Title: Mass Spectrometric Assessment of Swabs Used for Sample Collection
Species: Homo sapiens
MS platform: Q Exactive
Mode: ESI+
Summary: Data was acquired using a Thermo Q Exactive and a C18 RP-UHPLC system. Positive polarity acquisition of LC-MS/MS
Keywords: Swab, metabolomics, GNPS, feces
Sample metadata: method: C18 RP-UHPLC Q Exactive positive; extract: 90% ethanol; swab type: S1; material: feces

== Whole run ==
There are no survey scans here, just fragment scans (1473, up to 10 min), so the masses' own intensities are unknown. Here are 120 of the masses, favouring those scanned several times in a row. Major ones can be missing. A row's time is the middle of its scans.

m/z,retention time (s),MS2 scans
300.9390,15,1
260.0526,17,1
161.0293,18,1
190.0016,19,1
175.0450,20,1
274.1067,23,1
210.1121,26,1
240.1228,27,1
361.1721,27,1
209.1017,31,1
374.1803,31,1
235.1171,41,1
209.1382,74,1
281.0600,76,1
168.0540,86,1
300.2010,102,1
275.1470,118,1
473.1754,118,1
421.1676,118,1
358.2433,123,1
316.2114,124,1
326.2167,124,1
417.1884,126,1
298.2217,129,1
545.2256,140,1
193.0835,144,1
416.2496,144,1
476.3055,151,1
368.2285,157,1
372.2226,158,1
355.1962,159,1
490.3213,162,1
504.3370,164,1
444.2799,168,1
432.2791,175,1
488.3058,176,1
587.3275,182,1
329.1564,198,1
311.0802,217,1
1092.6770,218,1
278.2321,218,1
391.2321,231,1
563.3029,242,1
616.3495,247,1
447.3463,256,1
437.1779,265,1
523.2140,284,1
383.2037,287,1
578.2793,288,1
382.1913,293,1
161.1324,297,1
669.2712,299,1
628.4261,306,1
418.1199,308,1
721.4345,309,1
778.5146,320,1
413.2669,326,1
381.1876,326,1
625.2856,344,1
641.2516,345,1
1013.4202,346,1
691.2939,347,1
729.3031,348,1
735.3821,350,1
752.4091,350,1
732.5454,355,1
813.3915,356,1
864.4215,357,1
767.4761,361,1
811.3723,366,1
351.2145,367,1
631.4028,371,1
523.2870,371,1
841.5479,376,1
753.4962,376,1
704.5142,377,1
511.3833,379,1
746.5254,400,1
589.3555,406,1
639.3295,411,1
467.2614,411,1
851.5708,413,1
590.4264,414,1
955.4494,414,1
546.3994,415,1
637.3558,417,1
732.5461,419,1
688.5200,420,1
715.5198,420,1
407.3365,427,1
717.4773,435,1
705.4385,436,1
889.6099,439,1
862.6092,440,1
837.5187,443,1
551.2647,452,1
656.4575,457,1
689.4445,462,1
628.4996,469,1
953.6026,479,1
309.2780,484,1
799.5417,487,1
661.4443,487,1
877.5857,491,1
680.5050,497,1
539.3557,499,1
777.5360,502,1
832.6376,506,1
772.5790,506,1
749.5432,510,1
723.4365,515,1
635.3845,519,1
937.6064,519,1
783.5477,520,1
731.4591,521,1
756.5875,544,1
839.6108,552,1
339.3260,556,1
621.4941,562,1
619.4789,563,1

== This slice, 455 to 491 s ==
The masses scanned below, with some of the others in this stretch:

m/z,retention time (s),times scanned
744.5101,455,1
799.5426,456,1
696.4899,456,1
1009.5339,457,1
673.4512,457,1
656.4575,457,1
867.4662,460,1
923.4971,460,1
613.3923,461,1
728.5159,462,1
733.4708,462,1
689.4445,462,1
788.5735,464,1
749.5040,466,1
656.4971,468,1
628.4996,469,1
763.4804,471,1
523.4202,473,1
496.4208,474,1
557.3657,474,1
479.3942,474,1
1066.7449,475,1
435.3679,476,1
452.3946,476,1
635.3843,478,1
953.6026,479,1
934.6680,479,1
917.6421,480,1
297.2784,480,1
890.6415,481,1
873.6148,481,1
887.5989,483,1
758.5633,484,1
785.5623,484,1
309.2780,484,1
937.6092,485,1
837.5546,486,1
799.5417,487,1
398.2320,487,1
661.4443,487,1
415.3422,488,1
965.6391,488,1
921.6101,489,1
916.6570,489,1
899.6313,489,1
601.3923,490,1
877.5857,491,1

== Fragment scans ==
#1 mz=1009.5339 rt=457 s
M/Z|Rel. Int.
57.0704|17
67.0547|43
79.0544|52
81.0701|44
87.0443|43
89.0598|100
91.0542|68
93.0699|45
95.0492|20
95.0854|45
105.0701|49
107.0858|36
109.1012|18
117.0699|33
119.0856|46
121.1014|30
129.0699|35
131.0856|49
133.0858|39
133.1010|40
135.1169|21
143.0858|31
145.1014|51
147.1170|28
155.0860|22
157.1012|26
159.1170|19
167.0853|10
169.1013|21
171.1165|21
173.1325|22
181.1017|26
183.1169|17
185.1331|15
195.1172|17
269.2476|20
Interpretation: Small ions: 173.1325 C13H17+, 171.1165 C13H15+, 169.1013 C13H13+, 159.1170 C12H15+, 157.1012 C12H13+, 155.0860 C12H11+, 147.1170 C11H15+, 145.1014 C11H13+, 143.0858 C11H11+, 135.1169 C10H15+, 131.0856 C10H11+, 129.0699 C10H9+, 121.1014 C9H13+, 119.0856 C9H11+, 117.0699 C9H9+, 109.1012 C8H13+, 107.0858 C8H11+, 105.0701 C8H9+, 95.0854 C7H11+, 95.0492 C6H7O+, 93.0699 C7H9+, 91.0542 C7H7+, 89.0598 C4H9O2+, 87.0443 C4H7O2+, 81.0701 C6H9+, 79.0544 C6H7+, 67.0547 C5H7+, 57.0704 C4H9+. No confident formula. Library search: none.

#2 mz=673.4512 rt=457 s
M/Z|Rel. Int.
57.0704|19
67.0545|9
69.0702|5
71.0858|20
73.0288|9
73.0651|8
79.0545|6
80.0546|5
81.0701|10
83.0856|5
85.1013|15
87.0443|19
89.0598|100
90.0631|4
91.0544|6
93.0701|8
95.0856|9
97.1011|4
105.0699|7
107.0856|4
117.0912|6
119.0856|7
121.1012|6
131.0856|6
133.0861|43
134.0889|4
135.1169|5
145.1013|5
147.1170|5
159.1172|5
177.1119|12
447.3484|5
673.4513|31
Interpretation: Ion formula probably C34H66NaO11+. Another ion of the same compound would help confirm this. Confidence 0.61.
Peak assignments:
  57.0704 = C4H9+
  67.0545 = C5H7+
  69.0702 = C5H9+
  71.0858 = C5H11+
  73.0288 = C3H5O2+
  73.0651 = C4H9O+
  79.0545 = C6H7+
  81.0701 = C6H9+
  83.0856 = C6H11+
  85.1013 = C6H13+
  87.0443 = C4H7O2+
  89.0598 = C4H9O2+
  91.0544 = C7H7+
  93.0701 = C7H9+
  95.0856 = C7H11+
  97.1011 = C7H13+
  105.0699 = C8H9+
  107.0856 = C8H11+
  117.0912 = C6H13O2+
  119.0856 = C9H11+
  121.1012 = C9H13+
  131.0856 = C10H11+
  135.1169 = C10H15+
  145.1013 = C11H13+
  147.1170 = C11H15+
  159.1172 = C12H15+
  673.4513 = C34H66NaO11+ (precursor)

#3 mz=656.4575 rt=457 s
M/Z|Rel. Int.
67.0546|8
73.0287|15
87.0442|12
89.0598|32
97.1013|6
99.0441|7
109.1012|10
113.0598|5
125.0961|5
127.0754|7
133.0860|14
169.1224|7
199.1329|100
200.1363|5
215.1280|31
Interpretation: Likely formula C32H62O12 ([M+NH4]+, ion C32H66NO12+). Confidence 0.72.
Peak assignments:
  67.0546 = C5H7+
  73.0287 = C3H5O2+
  87.0442 = C4H7O2+
  89.0598 = C4H9O2+
  97.1013 = C7H13+
  99.0441 = C5H7O2+
  109.1012 = C8H13+
  113.0598 = C6H9O2+
  125.0961 = C8H13O+
  127.0754 = C7H11O2+
  169.1224 = C10H17O2+
  199.1329 = C11H19O3+
  215.1280 = C11H19O4+

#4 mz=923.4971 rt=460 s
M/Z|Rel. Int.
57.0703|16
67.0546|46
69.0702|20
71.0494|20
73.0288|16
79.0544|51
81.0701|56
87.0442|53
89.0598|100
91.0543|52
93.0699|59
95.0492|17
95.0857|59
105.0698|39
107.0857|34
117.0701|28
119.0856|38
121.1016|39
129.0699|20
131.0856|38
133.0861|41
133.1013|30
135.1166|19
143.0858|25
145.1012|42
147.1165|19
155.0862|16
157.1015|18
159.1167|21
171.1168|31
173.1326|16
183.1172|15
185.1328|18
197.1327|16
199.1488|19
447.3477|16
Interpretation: Small ions: 173.1326 C13H17+, 171.1168 C13H15+, 159.1167 C12H15+, 157.1015 C12H13+, 155.0862 C12H11+, 147.1165 C11H15+, 145.1012 C11H13+, 143.0858 C11H11+, 135.1166 C10H15+, 131.0856 C10H11+, 129.0699 C10H9+, 121.1016 C9H13+, 119.0856 C9H11+, 117.0701 C9H9+, 107.0857 C8H11+, 105.0698 C8H9+, 95.0857 C7H11+, 95.0492 C6H7O+, 93.0699 C7H9+, 91.0543 C7H7+, 89.0598 C4H9O2+, 87.0442 C4H7O2+, 81.0701 C6H9+, 79.0544 C6H7+, 73.0288 C3H5O2+, 71.0494 C4H7O+, 69.0702 C5H9+, 67.0546 C5H7+, 57.0703 C4H9+. No confident formula. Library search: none.

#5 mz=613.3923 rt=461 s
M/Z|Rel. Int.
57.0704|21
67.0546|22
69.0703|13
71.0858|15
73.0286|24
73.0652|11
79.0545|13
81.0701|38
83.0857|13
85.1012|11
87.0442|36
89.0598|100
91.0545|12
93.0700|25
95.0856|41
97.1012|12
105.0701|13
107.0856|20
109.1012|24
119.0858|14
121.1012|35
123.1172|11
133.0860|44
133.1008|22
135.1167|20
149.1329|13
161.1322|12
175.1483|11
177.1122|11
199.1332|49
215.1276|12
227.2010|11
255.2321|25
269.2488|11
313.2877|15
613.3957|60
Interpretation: Small ions: 161.1322 C12H17+, 149.1329 C11H17+, 135.1167 C10H15+, 123.1172 C9H15+, 121.1012 C9H13+, 119.0858 C9H11+, 109.1012 C8H13+, 107.0856 C8H11+, 105.0701 C8H9+, 97.1012 C7H13+, 95.0856 C7H11+, 93.0700 C7H9+, 91.0545 C7H7+, 89.0598 C4H9O2+, 87.0442 C4H7O2+, 85.1012 C6H13+, 83.0857 C6H11+, 81.0701 C6H9+, 79.0545 C6H7+, 73.0652 C4H9O+, 73.0286 C3H5O2+, 71.0858 C5H11+, 69.0703 C5H9+, 67.0546 C5H7+, 57.0704 C4H9+. Tentative formulas, best first: C33H57O10+, score 0.41. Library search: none.

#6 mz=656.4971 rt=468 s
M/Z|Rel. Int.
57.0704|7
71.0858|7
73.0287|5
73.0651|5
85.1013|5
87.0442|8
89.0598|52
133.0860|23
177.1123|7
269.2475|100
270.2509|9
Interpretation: Likely formula C33H66O11 ([M+NH4]+, ion C33H70NO11+). Confidence 0.90. Likely class: Fatty Acyls.
Peak assignments:
  57.0704 = C4H9+
  71.0858 = C5H11+
  73.0287 = C3H5O2+
  73.0651 = C4H9O+
  85.1013 = C6H13+
  87.0442 = C4H7O2+
  89.0598 = C4H9O2+
  269.2475 = C17H33O2+
Candidates for C33H66O11 [M+NH4]+, with the chance of each:
  CCCCCCCCCCCCCCC(=O)OCCOCCOCCOCCOCCOCCOCCOCCOCCO (in silico): 16%
  CC(C)CCCCCCCCCCCC(=O)OCCOCCOCCOCCOCCOCCOCCOCCOCCO (in silico): 3%
  something else: 81%

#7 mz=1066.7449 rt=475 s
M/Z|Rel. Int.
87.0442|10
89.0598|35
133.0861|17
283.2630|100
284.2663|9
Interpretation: Likely formula C52H104O20 ([M+NH4]+, ion C52H108NO20+). Confidence 0.82.
Peak assignments:
  87.0442 = C4H7O2+
  89.0598 = C4H9O2+
  283.2630 = C18H35O2+
Candidates for C52H104O20 [M+NH4]+, with the chance of each:
  CCCCCCCCCCCCCCCC(=O)OCCOCCOCCOCCOCCOCCOCCOCCOCCOCCOCCOCCOCCOCCOCCOCCOCCOCCO (in silico): 20%
  something else: 80%

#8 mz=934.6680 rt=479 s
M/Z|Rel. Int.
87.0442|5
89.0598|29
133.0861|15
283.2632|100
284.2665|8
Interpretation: Likely CCCCCCCCCCCCCCCC(=O)OCCOCCOCCOCCOCCOCCOCCOCCOCCOCCOCCOCCOCCOCCOCCO or a close isomer (C46H92O17, [M+NH4]+). Confidence 0.71. Likely class: Fatty Acyls.
Peak assignments:
  87.0442 = C4H7O2+
  89.0598 = C4H9O2+
  283.2632 = C18H35O2+

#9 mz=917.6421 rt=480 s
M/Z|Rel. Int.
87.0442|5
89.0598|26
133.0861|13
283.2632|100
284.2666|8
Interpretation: Elutes with scan 8, and the two masses fit one molecule, C46H92O17, as [M+NH4]+ there and [M+H]+ here. The ion is then C46H93O17+.
Peak assignments:
  87.0442 = C4H7O2+
  89.0598 = C4H9O2+
  283.2632 = C18H35O2+

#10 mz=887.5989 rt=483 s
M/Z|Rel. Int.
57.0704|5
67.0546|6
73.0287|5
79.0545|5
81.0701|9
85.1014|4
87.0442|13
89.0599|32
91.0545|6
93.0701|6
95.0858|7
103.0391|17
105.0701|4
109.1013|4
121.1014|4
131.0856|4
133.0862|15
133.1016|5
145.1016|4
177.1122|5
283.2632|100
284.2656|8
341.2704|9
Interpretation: Small ions: 103.0391 C4H7O3+, 95.0858 C7H11+, 93.0701 C7H9+, 91.0545 C7H7+, 89.0599 C4H9O2+, 87.0442 C4H7O2+, 81.0701 C6H9+, 79.0545 C6H7+, 73.0287 C3H5O2+, 67.0546 C5H7+, 57.0704 C4H9+. No confident formula. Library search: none.

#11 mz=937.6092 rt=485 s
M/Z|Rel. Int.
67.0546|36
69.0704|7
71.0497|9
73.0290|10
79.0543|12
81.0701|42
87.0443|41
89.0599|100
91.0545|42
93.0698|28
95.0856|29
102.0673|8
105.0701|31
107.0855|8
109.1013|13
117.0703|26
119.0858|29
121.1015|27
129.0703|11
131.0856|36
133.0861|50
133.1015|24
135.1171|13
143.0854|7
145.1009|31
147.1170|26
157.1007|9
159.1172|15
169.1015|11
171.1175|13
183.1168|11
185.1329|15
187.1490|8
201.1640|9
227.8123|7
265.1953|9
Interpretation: Small ions: 171.1175 C13H15+, 169.1015 C13H13+, 159.1172 C12H15+, 157.1007 C12H13+, 147.1170 C11H15+, 145.1009 C11H13+, 143.0854 C11H11+, 135.1171 C10H15+, 131.0856 C10H11+, 129.0703 C10H9+, 121.1015 C9H13+, 119.0858 C9H11+, 117.0703 C9H9+, 109.1013 C8H13+, 107.0855 C8H11+, 105.0701 C8H9+, 95.0856 C7H11+, 93.0698 C7H9+, 91.0545 C7H7+, 89.0599 C4H9O2+, 87.0443 C4H7O2+, 81.0701 C6H9+, 79.0543 C6H7+, 73.0290 C3H5O2+, 71.0497 C4H7O+, 69.0704 C5H9+, 67.0546 C5H7+. No confident formula. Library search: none.

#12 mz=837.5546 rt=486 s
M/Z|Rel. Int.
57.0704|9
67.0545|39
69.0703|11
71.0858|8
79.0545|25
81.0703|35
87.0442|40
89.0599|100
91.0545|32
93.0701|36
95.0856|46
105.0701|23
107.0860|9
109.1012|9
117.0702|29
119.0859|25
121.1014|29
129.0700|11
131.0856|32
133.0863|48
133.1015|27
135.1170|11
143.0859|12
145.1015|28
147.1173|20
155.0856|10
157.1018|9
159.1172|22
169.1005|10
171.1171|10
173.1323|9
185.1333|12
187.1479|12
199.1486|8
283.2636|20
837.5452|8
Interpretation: Small ions: 173.1323 C13H17+, 171.1171 C13H15+, 169.1005 C13H13+, 159.1172 C12H15+, 157.1018 C12H13+, 155.0856 C12H11+, 147.1173 C11H15+, 145.1015 C11H13+, 143.0859 C11H11+, 135.1170 C10H15+, 131.0856 C10H11+, 129.0700 C10H9+, 121.1014 C9H13+, 119.0859 C9H11+, 117.0702 C9H9+, 109.1012 C8H13+, 107.0860 C8H11+, 105.0701 C8H9+, 95.0856 C7H11+, 93.0701 C7H9+, 91.0545 C7H7+, 89.0599 C4H9O2+, 87.0442 C4H7O2+, 81.0703 C6H9+, 79.0545 C6H7+, 71.0858 C5H11+, 69.0703 C5H9+, 67.0545 C5H7+, 57.0704 C4H9+. No confident formula. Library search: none.

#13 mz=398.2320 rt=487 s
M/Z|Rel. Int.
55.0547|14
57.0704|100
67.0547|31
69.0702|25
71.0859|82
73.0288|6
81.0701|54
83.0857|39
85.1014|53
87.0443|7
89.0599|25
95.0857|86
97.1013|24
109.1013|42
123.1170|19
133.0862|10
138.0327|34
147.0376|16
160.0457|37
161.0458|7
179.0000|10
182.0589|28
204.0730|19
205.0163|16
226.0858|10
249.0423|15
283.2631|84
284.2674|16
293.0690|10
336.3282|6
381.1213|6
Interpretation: Small ions: 123.1170 C9H15+, 109.1013 C8H13+, 97.1013 C7H13+, 95.0857 C7H11+, 89.0599 C4H9O2+, 87.0443 C4H7O2+, 85.1014 C6H13+, 83.0857 C6H11+, 81.0701 C6H9+, 73.0288 C3H5O2+, 71.0859 C5H11+, 69.0702 C5H9+, 67.0547 C5H7+, 57.0704 C4H9+, 55.0547 C4H7+. No confident formula. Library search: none.

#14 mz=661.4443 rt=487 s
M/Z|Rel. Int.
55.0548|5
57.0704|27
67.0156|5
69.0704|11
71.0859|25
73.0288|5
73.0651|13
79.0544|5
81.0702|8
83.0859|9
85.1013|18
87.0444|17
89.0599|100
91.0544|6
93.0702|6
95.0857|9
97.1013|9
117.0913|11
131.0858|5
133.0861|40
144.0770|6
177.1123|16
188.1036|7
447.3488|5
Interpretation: Small ions: 144.0770 C5H10N3O2+, 117.0913 C6H13O2+, 97.1013 C7H13+, 95.0857 C7H11+, 93.0702 C7H9+, 91.0544 C7H7+, 89.0599 C4H9O2+, 87.0444 C4H7O2+, 85.1013 C6H13+, 83.0859 C6H11+, 81.0702 C6H9+, 79.0544 C6H7+, 73.0651 C4H9O+, 73.0288 C3H5O2+, 71.0859 C5H11+, 69.0704 C5H9+, 57.0704 C4H9+. No confident formula. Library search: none.

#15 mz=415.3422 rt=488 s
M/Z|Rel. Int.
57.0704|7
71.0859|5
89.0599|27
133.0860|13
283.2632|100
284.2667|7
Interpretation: Ion formula probably C24H47O5+. Confidence 0.81. Likely class: Fatty Acyls.
Peak assignments:
  57.0704 = C4H9+
  71.0859 = C5H11+
  283.2632 = C18H35O2+ (loss of C6H12O3)

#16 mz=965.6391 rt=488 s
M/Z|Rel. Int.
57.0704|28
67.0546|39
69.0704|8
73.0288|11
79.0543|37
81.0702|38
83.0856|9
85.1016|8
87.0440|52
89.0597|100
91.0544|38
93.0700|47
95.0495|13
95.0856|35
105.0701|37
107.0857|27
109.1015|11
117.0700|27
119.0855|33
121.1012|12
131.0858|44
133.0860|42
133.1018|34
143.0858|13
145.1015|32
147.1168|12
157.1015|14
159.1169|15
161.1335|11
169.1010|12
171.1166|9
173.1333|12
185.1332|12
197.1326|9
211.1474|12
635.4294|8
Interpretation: Small ions: 173.1333 C13H17+, 171.1166 C13H15+, 169.1010 C13H13+, 159.1169 C12H15+, 157.1015 C12H13+, 147.1168 C11H15+, 145.1015 C11H13+, 143.0858 C11H11+, 131.0858 C10H11+, 121.1012 C9H13+, 119.0855 C9H11+, 117.0700 C9H9+, 109.1015 C8H13+, 107.0857 C8H11+, 105.0701 C8H9+, 95.0856 C7H11+, 95.0495 C6H7O+, 93.0700 C7H9+, 91.0544 C7H7+, 89.0597 C4H9O2+, 87.0440 C4H7O2+, 85.1016 C6H13+, 83.0856 C6H11+, 81.0702 C6H9+, 79.0543 C6H7+, 73.0288 C3H5O2+, 69.0704 C5H9+, 67.0546 C5H7+, 57.0704 C4H9+. No confident formula. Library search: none.

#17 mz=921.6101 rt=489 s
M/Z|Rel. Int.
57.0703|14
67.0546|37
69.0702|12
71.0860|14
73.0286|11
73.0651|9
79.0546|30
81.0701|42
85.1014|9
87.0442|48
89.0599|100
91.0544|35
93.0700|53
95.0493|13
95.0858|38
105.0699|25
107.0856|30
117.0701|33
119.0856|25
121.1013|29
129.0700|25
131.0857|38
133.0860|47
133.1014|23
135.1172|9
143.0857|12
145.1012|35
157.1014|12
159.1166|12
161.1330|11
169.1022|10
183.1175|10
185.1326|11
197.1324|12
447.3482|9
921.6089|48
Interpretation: Likely CCCCCCCCC=CCCCCCCCC(=O)OCCOCCOCCOCCOCCOCCOCCOCCOCCOCCOCCOCCOCCOCCO or a close isomer (C46H90O16, [M+Na]+). Another ion of the same compound would help confirm this. Confidence 0.70.
Peak assignments:
  57.0703 = C4H9+
  67.0546 = C5H7+
  69.0702 = C5H9+
  71.0860 = C5H11+
  73.0286 = C3H5O2+
  73.0651 = C4H9O+
  79.0546 = C6H7+
  81.0701 = C6H9+
  85.1014 = C6H13+
  87.0442 = C4H7O2+
  89.0599 = C4H9O2+
  91.0544 = C7H7+
  93.0700 = C7H9+
  95.0493 = C6H7O+
  95.0858 = C7H11+
  105.0699 = C8H9+
  107.0856 = C8H11+
  117.0701 = C9H9+
  119.0856 = C9H11+
  121.1013 = C9H13+
  129.0700 = C10H9+
  131.0857 = C10H11+
  135.1172 = C10H15+
  143.0857 = C11H11+
  145.1012 = C11H13+
  157.1014 = C12H13+
  159.1166 = C12H15+
  161.1330 = C12H17+
  169.1022 = C13H13+
  183.1175 = C14H15+
  185.1326 = C14H17+
  197.1324 = C15H17+
  447.3482 = C28H47O4+
  921.6089 = C46H90NaO16+ (precursor)

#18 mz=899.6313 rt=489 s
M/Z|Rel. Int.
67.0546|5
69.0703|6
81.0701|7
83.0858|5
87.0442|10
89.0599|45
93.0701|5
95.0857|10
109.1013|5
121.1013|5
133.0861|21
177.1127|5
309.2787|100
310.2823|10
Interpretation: Comes out with scan 17, and together they fit one molecule, C46H90O16, as [M+Na]+ there and [M+H]+ here. The ion is then C46H91O16+.
Peak assignments:
  67.0546 = C5H7+
  69.0703 = C5H9+
  81.0701 = C6H9+
  83.0858 = C6H11+
  87.0442 = C4H7O2+
  89.0599 = C4H9O2+
  93.0701 = C7H9+
  95.0857 = C7H11+
  109.1013 = C8H13+
  121.1013 = C9H13+
  309.2787 = C20H37O2+

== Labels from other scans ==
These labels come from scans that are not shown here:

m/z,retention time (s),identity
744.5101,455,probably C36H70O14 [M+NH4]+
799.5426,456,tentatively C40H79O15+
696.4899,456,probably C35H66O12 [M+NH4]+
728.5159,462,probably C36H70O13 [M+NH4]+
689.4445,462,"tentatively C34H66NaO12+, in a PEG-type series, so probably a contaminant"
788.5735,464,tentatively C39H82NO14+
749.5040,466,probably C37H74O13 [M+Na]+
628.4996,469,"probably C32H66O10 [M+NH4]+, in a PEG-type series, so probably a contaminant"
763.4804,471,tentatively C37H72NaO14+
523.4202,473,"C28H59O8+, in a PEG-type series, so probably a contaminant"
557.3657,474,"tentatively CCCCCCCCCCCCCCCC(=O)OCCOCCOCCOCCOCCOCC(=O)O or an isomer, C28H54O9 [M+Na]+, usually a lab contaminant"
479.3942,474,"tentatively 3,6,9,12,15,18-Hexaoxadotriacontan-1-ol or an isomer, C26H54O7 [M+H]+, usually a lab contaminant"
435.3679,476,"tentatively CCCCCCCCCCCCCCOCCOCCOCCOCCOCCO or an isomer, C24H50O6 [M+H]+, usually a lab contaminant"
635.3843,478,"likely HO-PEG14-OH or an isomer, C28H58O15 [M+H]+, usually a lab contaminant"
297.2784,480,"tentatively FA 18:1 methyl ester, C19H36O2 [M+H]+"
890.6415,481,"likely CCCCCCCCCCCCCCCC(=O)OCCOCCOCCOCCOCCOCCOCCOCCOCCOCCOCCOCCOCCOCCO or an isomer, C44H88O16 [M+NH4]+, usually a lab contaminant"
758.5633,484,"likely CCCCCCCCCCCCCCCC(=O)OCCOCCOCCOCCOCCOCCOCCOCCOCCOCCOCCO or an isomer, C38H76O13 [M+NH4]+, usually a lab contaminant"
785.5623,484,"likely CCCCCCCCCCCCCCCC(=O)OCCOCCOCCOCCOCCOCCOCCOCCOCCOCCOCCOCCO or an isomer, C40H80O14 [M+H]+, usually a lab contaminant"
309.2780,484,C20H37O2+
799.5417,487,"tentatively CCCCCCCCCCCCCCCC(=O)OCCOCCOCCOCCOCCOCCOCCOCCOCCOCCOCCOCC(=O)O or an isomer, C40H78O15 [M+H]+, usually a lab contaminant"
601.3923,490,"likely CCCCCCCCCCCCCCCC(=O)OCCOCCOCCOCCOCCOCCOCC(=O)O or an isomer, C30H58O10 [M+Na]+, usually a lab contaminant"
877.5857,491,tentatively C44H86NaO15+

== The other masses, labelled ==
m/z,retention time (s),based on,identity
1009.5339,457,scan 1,unknown
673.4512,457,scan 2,tentatively C34H66NaO11+
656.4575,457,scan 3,probably C32H62O12 [M+NH4]+
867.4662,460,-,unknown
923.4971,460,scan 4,unknown
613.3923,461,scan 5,unknown
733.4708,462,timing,probably [M+Na]+ of the molecule that gives 728.5159 (C36H70O13)
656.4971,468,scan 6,probably C33H66O11 [M+NH4]+
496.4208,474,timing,"probably [M+NH4]+ of the molecule that gives 479.3942 (tentatively 3,6,9,12,15,18-Hexaoxadotriacontan-1-ol or an isomer), usually a lab contaminant"
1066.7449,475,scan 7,"probably C52H104O20 [M+NH4]+, in a PEG-type series, so probably a contaminant"
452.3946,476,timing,"probably [M+NH4]+ of the molecule that gives 435.3679 (tentatively CCCCCCCCCCCCCCOCCOCCOCCOCCOCCO or an isomer), usually a lab contaminant"
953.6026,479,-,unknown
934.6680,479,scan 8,"likely CCCCCCCCCCCCCCCC(=O)OCCOCCOCCOCCOCCOCCOCCOCCOCCOCCOCCOCCOCCOCCOCCO or an isomer, C46H92O17 [M+NH4]+, usually a lab contaminant"
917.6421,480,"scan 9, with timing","probably [M+H]+ of the molecule that gives 934.6680 (C46H92O17), usually a lab contaminant"
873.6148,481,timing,"probably [M+H]+ of the molecule that gives 890.6415 (C44H88O16), usually a lab contaminant"
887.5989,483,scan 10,unknown
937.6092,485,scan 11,unknown
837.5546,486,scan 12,unknown
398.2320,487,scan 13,unknown
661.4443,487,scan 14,unknown
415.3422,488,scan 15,tentatively C24H47O5+
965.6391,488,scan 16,unknown
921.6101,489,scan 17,"likely CCCCCCCCC=CCCCCCCCC(=O)OCCOCCOCCOCCOCCOCCOCCOCCOCCOCCOCCOCCOCCOCCO or an isomer, C46H90O16 [M+Na]+, usually a lab contaminant"
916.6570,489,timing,"probably [M+NH4]+ of the molecule that gives 921.6101 (C46H90O16), usually a lab contaminant"
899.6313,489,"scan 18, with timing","probably [M+H]+ of the molecule that gives 921.6101 (C46H90O16), usually a lab contaminant"

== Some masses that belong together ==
- At 462 s, 2 masses probably come from one molecule, C36H70O13: 728.5159 [M+NH4]+ and 733.4708 [M+Na]+.
- At 474 s, 2 masses probably come from one molecule, tentatively 3,6,9,12,15,18-Hexaoxadotriacontan-1-ol or an isomer (C26H54O7), usually a lab contaminant: 479.3942 [M+H]+ and 496.4208 [M+NH4]+.
- At 476 s, 2 masses probably come from one molecule, tentatively CCCCCCCCCCCCCCOCCOCCOCCOCCOCCO or an isomer (C24H50O6), usually a lab contaminant: 435.3679 [M+H]+ and 452.3946 [M+NH4]+.
- At 479 s, 2 masses probably come from one molecule, likely CCCCCCCCCCCCCCCC(=O)OCCOCCOCCOCCOCCOCCOCCOCCOCCOCCOCCOCCOCCOCCOCCO or an isomer (C46H92O17), usually a lab contaminant: 934.6680 [M+NH4]+ and 917.6421 [M+H]+.
- At 481 s, 2 masses probably come from one molecule, likely CCCCCCCCCCCCCCCC(=O)OCCOCCOCCOCCOCCOCCOCCOCCOCCOCCOCCOCCOCCOCCO or an isomer (C44H88O16), usually a lab contaminant: 890.6415 [M+NH4]+ and 873.6148 [M+H]+.
- At 489 s, 3 masses probably come from one molecule, likely CCCCCCCCC=CCCCCCCCC(=O)OCCOCCOCCOCCOCCOCCOCCOCCOCCOCCOCCOCCOCCOCCO or an isomer (C46H90O16), usually a lab contaminant: 921.6101 [M+Na]+, 899.6313 [M+H]+ and 916.6570 [M+NH4]+.